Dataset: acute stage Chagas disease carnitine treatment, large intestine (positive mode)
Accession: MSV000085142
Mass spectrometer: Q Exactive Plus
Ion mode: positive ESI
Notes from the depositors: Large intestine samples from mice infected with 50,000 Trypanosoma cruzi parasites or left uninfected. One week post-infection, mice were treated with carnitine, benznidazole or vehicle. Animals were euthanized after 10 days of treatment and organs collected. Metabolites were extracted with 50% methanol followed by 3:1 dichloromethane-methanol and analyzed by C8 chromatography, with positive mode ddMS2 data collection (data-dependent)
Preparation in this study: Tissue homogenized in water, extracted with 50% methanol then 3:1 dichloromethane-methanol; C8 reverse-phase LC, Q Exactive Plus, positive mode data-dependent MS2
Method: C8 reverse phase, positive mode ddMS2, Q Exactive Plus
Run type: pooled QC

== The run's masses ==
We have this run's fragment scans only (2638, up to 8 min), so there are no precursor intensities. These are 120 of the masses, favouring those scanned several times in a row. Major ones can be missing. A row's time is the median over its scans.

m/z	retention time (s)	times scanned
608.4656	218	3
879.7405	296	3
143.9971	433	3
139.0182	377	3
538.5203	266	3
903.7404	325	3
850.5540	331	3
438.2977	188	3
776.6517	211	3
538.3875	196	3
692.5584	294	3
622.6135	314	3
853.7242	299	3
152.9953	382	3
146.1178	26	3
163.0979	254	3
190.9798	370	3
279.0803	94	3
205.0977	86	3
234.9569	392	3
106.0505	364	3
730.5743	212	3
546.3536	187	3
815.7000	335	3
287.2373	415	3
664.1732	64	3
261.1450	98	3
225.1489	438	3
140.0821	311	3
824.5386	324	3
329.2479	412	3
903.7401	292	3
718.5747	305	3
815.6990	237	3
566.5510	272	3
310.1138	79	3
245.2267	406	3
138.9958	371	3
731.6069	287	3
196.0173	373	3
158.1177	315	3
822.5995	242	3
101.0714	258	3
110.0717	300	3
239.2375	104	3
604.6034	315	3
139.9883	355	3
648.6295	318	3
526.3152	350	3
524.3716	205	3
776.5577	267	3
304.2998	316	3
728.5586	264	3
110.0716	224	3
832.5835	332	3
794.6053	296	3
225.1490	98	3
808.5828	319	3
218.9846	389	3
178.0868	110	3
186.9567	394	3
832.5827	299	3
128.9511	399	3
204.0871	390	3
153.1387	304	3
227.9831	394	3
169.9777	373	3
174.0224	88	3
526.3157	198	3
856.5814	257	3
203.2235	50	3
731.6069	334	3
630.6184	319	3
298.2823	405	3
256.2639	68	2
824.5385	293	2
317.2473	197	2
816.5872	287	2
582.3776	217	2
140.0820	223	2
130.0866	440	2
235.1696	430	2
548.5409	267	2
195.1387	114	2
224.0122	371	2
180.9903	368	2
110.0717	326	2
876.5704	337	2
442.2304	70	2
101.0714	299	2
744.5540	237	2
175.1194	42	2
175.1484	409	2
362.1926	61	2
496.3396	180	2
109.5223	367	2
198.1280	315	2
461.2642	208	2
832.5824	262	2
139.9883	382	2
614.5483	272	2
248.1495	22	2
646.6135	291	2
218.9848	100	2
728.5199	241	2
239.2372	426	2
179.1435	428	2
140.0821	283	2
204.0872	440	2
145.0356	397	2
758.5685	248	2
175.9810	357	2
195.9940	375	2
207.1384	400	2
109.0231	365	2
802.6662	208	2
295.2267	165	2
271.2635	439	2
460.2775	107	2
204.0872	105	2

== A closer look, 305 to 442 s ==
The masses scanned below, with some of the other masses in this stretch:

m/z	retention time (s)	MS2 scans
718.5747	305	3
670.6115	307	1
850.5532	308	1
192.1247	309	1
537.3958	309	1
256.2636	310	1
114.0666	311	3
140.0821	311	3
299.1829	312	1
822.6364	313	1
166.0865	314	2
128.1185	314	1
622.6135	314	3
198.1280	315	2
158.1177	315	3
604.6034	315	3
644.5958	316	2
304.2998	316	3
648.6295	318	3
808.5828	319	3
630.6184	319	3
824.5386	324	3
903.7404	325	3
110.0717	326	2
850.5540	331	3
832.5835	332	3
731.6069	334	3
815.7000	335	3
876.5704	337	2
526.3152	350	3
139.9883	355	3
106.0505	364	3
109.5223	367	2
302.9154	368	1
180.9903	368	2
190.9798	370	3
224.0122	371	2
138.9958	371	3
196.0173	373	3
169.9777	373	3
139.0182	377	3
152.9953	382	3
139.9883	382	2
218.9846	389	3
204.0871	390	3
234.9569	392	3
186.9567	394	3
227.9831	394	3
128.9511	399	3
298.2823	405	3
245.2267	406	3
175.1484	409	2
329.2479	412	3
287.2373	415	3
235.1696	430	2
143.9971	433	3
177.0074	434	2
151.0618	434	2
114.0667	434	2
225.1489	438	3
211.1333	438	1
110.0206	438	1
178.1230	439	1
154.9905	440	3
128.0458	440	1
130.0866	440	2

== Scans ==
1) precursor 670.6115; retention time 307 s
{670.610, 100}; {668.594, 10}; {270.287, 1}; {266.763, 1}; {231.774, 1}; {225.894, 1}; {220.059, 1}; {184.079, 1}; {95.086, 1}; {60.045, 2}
Composition C42H81NNaO3+; not identified further. Another ion of the same compound would help confirm this.

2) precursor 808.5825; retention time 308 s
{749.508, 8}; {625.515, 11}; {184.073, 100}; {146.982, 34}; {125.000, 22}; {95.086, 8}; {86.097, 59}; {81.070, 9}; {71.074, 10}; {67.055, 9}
Best ion formula, uncertain: C44H84NNaO8P+. (p = 0.52).
Annotated peaks: 67.055 C5H7+ | 81.070 C6H9+ | 86.097 C5H12N+ | 95.086 C7H11+ | 146.982 C2H5NaO4P+ | 749.508 C41H75NaO8P+ (loss of C3H9N)

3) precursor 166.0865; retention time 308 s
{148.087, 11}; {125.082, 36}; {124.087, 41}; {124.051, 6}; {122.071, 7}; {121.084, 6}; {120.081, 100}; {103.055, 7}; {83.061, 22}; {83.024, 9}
[M+H]+ of C9H11NO2, probably Phenylalanine, NC(Cc1ccccc1)C(=O)O.

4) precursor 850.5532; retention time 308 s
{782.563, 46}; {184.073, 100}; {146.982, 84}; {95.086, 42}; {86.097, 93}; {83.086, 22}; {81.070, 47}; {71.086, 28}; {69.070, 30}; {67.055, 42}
Small ions: 95.086 C7H11+, 86.097 C5H12N+, 83.086 C6H11+, 81.070 C6H9+, 71.086 C5H11+, 69.070 C5H9+, 67.055 C5H7+.

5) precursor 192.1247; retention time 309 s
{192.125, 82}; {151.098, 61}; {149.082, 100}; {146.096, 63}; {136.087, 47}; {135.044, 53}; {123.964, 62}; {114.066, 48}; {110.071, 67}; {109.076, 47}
Best ion formula, uncertain: C9H14N5+. (p = 0.78).
Annotated peaks: 109.076 C6H9N2+ (loss of C3H5N3) | 110.071 C5H8N3+ (loss of C4H6N2) | 136.087 C7H10N3+ (loss of C2H4N2) | 149.082 C7H9N4+ (loss of C2H5N) | 151.098 C7H11N4+ (loss of C2H3N) | 192.125 C9H14N5+ (precursor)

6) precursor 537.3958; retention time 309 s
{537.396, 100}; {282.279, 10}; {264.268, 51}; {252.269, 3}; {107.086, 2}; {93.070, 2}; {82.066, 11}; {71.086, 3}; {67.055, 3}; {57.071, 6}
Small ions: 82.066 C5H8N+, 71.086 C5H11+, 67.055 C5H7+, 57.071 C4H9+.

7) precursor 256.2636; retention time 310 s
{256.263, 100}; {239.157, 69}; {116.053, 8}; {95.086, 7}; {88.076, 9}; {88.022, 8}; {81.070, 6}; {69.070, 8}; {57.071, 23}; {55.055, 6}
Composition C16H34NO+; not identified further.

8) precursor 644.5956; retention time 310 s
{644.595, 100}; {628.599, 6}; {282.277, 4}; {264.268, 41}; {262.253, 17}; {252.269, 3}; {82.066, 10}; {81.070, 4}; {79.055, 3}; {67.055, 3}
Tentatively the lipid Cer 40:1;O2 (C40H79NO3, [M+Na]+). (p = 0.57).
Annotated peaks: 67.055 C5H7+ | 79.055 C6H7+ | 81.070 C6H9+ | 82.066 C5H8N+ | 252.269 C17H34N+ | 262.253 C18H32N+ | 644.595 C40H79NNaO3+ (precursor)

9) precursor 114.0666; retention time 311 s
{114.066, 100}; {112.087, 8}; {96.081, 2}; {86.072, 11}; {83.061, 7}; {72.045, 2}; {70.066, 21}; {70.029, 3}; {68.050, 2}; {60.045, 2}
Composition C4H8N3O+; not identified further.

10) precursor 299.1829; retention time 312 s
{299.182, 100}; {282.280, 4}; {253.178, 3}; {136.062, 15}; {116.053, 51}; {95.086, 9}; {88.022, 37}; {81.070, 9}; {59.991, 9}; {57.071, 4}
Small ions: 95.086 C7H11+, 81.070 C6H9+, 57.071 C4H9+.

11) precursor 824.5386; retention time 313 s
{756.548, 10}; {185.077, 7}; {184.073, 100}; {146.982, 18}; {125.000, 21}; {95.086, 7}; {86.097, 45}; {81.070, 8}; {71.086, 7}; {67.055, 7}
Best ion formula, uncertain: C43H80NNaO10P+. Another ion of the same compound would help confirm this. (p = 0.85).
Annotated peaks: 67.055 C5H7+ | 71.086 C5H11+ | 81.070 C6H9+ | 86.097 C5H12N+ | 95.086 C7H11+ | 146.982 C2H5NaO4P+

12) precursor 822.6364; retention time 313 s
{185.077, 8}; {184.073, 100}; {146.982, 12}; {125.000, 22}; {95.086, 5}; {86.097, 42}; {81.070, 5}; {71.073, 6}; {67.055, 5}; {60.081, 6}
Likely the lipid PC O-40:5 (C48H88NO7P, [M+H]+). (p = 0.88).
Annotated peaks: 60.081 C3H10N+ | 67.055 C5H7+ | 81.070 C6H9+ | 86.097 C5H12N+ | 95.086 C7H11+ | 125.000 C2H6O4P+ | 184.073 C5H15NO4P+

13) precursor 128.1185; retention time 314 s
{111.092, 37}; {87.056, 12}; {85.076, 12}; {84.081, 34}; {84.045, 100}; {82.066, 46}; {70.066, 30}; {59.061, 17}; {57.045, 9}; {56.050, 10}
Composition C6H14N3+; not identified further. (p = 0.99).
Annotated peaks: 56.050 C3H6N+ (loss of C3H8N2) | 57.045 C2H5N2+ (loss of C4H9N) | 59.061 C2H7N2+ (loss of C4H7N) | 70.066 C4H8N+ (loss of C2H6N2) | 82.066 C5H8N+ (loss of CH6N2) | 84.081 C5H10N+ (loss of CH4N2) | 85.076 C4H9N2+ (loss of C2H5N) | 111.092 C6H11N2+ (loss of NH3)

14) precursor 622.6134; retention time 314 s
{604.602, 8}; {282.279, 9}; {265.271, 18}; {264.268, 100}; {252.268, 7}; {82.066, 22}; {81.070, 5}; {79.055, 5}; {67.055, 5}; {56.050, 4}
Elutes with scan 8, and the two masses fit one molecule, C40H79NO3, as [M+Na]+ there and [M+H]+ here. Level 3: Cer 18:1;O2/22:0 | C40H79NO3 | [M+H]+.
Annotated peaks: 56.050 C3H6N+ | 67.055 C5H7+ | 79.055 C6H7+ | 81.070 C6H9+ | 82.066 C5H8N+ | 252.268 C17H34N+ | 264.268 C18H34N+ | 282.279 C18H36NO+ | 604.602 C40H78NO2+ (loss of H2O)

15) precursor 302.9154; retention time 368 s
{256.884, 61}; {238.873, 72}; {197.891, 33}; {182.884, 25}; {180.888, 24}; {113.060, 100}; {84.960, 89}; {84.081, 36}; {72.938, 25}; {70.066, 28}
Likely inorganic or metal-containing ion. (p = 0.80)

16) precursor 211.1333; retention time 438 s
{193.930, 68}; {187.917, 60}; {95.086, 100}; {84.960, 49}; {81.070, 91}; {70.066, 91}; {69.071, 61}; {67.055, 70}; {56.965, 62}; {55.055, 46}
Small ions: 95.086 C7H11+, 81.070 C6H9+, 69.071 C5H9+, 67.055 C5H7+, 55.055 C4H7+.

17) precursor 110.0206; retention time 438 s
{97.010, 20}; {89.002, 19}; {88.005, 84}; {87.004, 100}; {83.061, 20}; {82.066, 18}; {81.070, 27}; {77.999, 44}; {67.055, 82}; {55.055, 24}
Unassigned.

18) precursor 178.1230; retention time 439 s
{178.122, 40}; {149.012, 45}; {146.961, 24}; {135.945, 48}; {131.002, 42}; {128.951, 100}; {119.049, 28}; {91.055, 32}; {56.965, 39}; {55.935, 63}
Best ion formula, uncertain: C11H16NO+. This spectrum alone may not be enough to confirm it. Much of the strong signal is not assigned to this ion.

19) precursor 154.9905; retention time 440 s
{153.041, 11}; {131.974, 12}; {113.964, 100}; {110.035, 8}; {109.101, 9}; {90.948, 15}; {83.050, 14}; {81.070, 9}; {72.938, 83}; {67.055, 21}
Reads as iron adduct ion (FeC4H7N2O+). (p = 0.94)

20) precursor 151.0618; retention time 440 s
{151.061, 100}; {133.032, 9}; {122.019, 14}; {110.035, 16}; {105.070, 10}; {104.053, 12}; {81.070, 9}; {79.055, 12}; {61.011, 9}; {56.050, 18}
Composition C6H7N4O+; not identified further.

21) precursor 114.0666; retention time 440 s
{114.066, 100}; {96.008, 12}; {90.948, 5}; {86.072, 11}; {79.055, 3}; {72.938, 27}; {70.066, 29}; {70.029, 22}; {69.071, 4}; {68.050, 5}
Best ion formula, uncertain: C4H8N3O+.

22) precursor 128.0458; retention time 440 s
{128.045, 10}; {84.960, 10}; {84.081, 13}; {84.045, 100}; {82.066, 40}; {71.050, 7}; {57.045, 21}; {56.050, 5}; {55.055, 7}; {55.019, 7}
Best ion formula, uncertain: C4H6N3O2+.

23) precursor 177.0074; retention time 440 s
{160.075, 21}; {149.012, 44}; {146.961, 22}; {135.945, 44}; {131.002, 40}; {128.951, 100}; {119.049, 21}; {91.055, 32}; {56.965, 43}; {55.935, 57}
Reads as iron adduct ion (FeC2H9N4O2+). (p = 0.94)

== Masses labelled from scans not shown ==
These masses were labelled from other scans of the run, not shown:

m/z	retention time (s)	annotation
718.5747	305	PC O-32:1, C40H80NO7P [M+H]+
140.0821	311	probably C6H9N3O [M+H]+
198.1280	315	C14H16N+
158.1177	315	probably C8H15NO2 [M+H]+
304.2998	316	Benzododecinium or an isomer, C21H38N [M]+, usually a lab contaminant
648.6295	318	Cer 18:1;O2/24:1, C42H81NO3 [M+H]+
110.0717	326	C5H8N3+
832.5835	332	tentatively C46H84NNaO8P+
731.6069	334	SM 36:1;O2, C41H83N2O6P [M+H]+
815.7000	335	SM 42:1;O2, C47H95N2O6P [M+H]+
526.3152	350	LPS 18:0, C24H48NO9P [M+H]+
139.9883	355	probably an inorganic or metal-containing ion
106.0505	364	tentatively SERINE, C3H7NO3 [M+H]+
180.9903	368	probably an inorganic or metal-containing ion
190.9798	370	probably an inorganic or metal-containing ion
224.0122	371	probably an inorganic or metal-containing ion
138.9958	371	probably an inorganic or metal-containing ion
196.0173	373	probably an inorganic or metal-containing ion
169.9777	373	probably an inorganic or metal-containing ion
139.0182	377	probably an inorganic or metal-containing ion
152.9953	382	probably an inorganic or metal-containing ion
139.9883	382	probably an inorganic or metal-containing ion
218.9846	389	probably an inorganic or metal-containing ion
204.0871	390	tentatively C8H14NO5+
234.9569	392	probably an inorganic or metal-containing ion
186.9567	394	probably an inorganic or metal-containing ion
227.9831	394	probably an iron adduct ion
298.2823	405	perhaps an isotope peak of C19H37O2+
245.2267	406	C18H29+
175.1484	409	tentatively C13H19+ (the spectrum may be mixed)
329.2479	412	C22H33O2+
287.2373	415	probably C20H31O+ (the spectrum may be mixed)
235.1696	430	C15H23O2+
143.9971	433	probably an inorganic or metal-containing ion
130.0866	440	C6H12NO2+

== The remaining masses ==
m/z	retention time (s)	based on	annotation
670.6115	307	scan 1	probably C42H81NNaO3+
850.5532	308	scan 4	no label
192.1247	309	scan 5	tentatively C9H14N5+
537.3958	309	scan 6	no label
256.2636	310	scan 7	probably C16H34NO+
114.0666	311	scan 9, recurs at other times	probably C4H8N3O+ (perhaps background, or a peak's tail)
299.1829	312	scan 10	no label
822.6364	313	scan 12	likely PC O-40:5, C48H88NO7P [M+H]+
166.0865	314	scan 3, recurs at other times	likely Phenylalanine, C9H11NO2 [M+H]+ (perhaps background, or a peak's tail)
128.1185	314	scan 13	C6H14N3+
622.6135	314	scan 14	Cer 18:1;O2/22:0, C40H79NO3 [M+H]+
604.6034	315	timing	probably [M+H-H2O]+ of the molecule that gives 622.6135 (Cer 18:1;O2/22:0)
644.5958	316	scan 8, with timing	probably [M+Na]+ of the molecule that gives 622.6135 (Cer 18:1;O2/22:0)
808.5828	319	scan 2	tentatively C44H84NNaO8P+
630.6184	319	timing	probably [M+H-H2O]+ of the molecule that gives 648.6295 (Cer 18:1;O2/24:1)
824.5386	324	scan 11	tentatively C43H80NNaO10P+
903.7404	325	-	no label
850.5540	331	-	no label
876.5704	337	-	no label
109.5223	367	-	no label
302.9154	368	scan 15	probably an inorganic or metal-containing ion
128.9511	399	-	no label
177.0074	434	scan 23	probably an iron adduct ion
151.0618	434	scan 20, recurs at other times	probably C6H7N4O+ (perhaps background, or a peak's tail)
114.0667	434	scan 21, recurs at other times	tentatively C4H8N3O+ (perhaps background, or a peak's tail)
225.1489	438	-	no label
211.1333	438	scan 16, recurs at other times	no label (perhaps background, or a peak's tail)
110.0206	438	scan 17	no label
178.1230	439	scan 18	tentatively C11H16NO+ (the spectrum may be mixed)
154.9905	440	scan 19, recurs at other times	probably an iron adduct ion (perhaps background, or a peak's tail)
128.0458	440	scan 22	tentatively C4H6N3O2+

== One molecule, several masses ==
- At 314 s, 3 masses probably come from one molecule, Cer 18:1;O2/22:0 (C40H79NO3): 622.6135 [M+H]+, 644.5958 [M+Na]+ and 604.6034 [M+H-H2O]+.
- At 318 s, 2 masses probably come from one molecule, Cer 18:1;O2/24:1 (C42H81NO3): 648.6295 [M+H]+ and 630.6184 [M+H-H2O]+.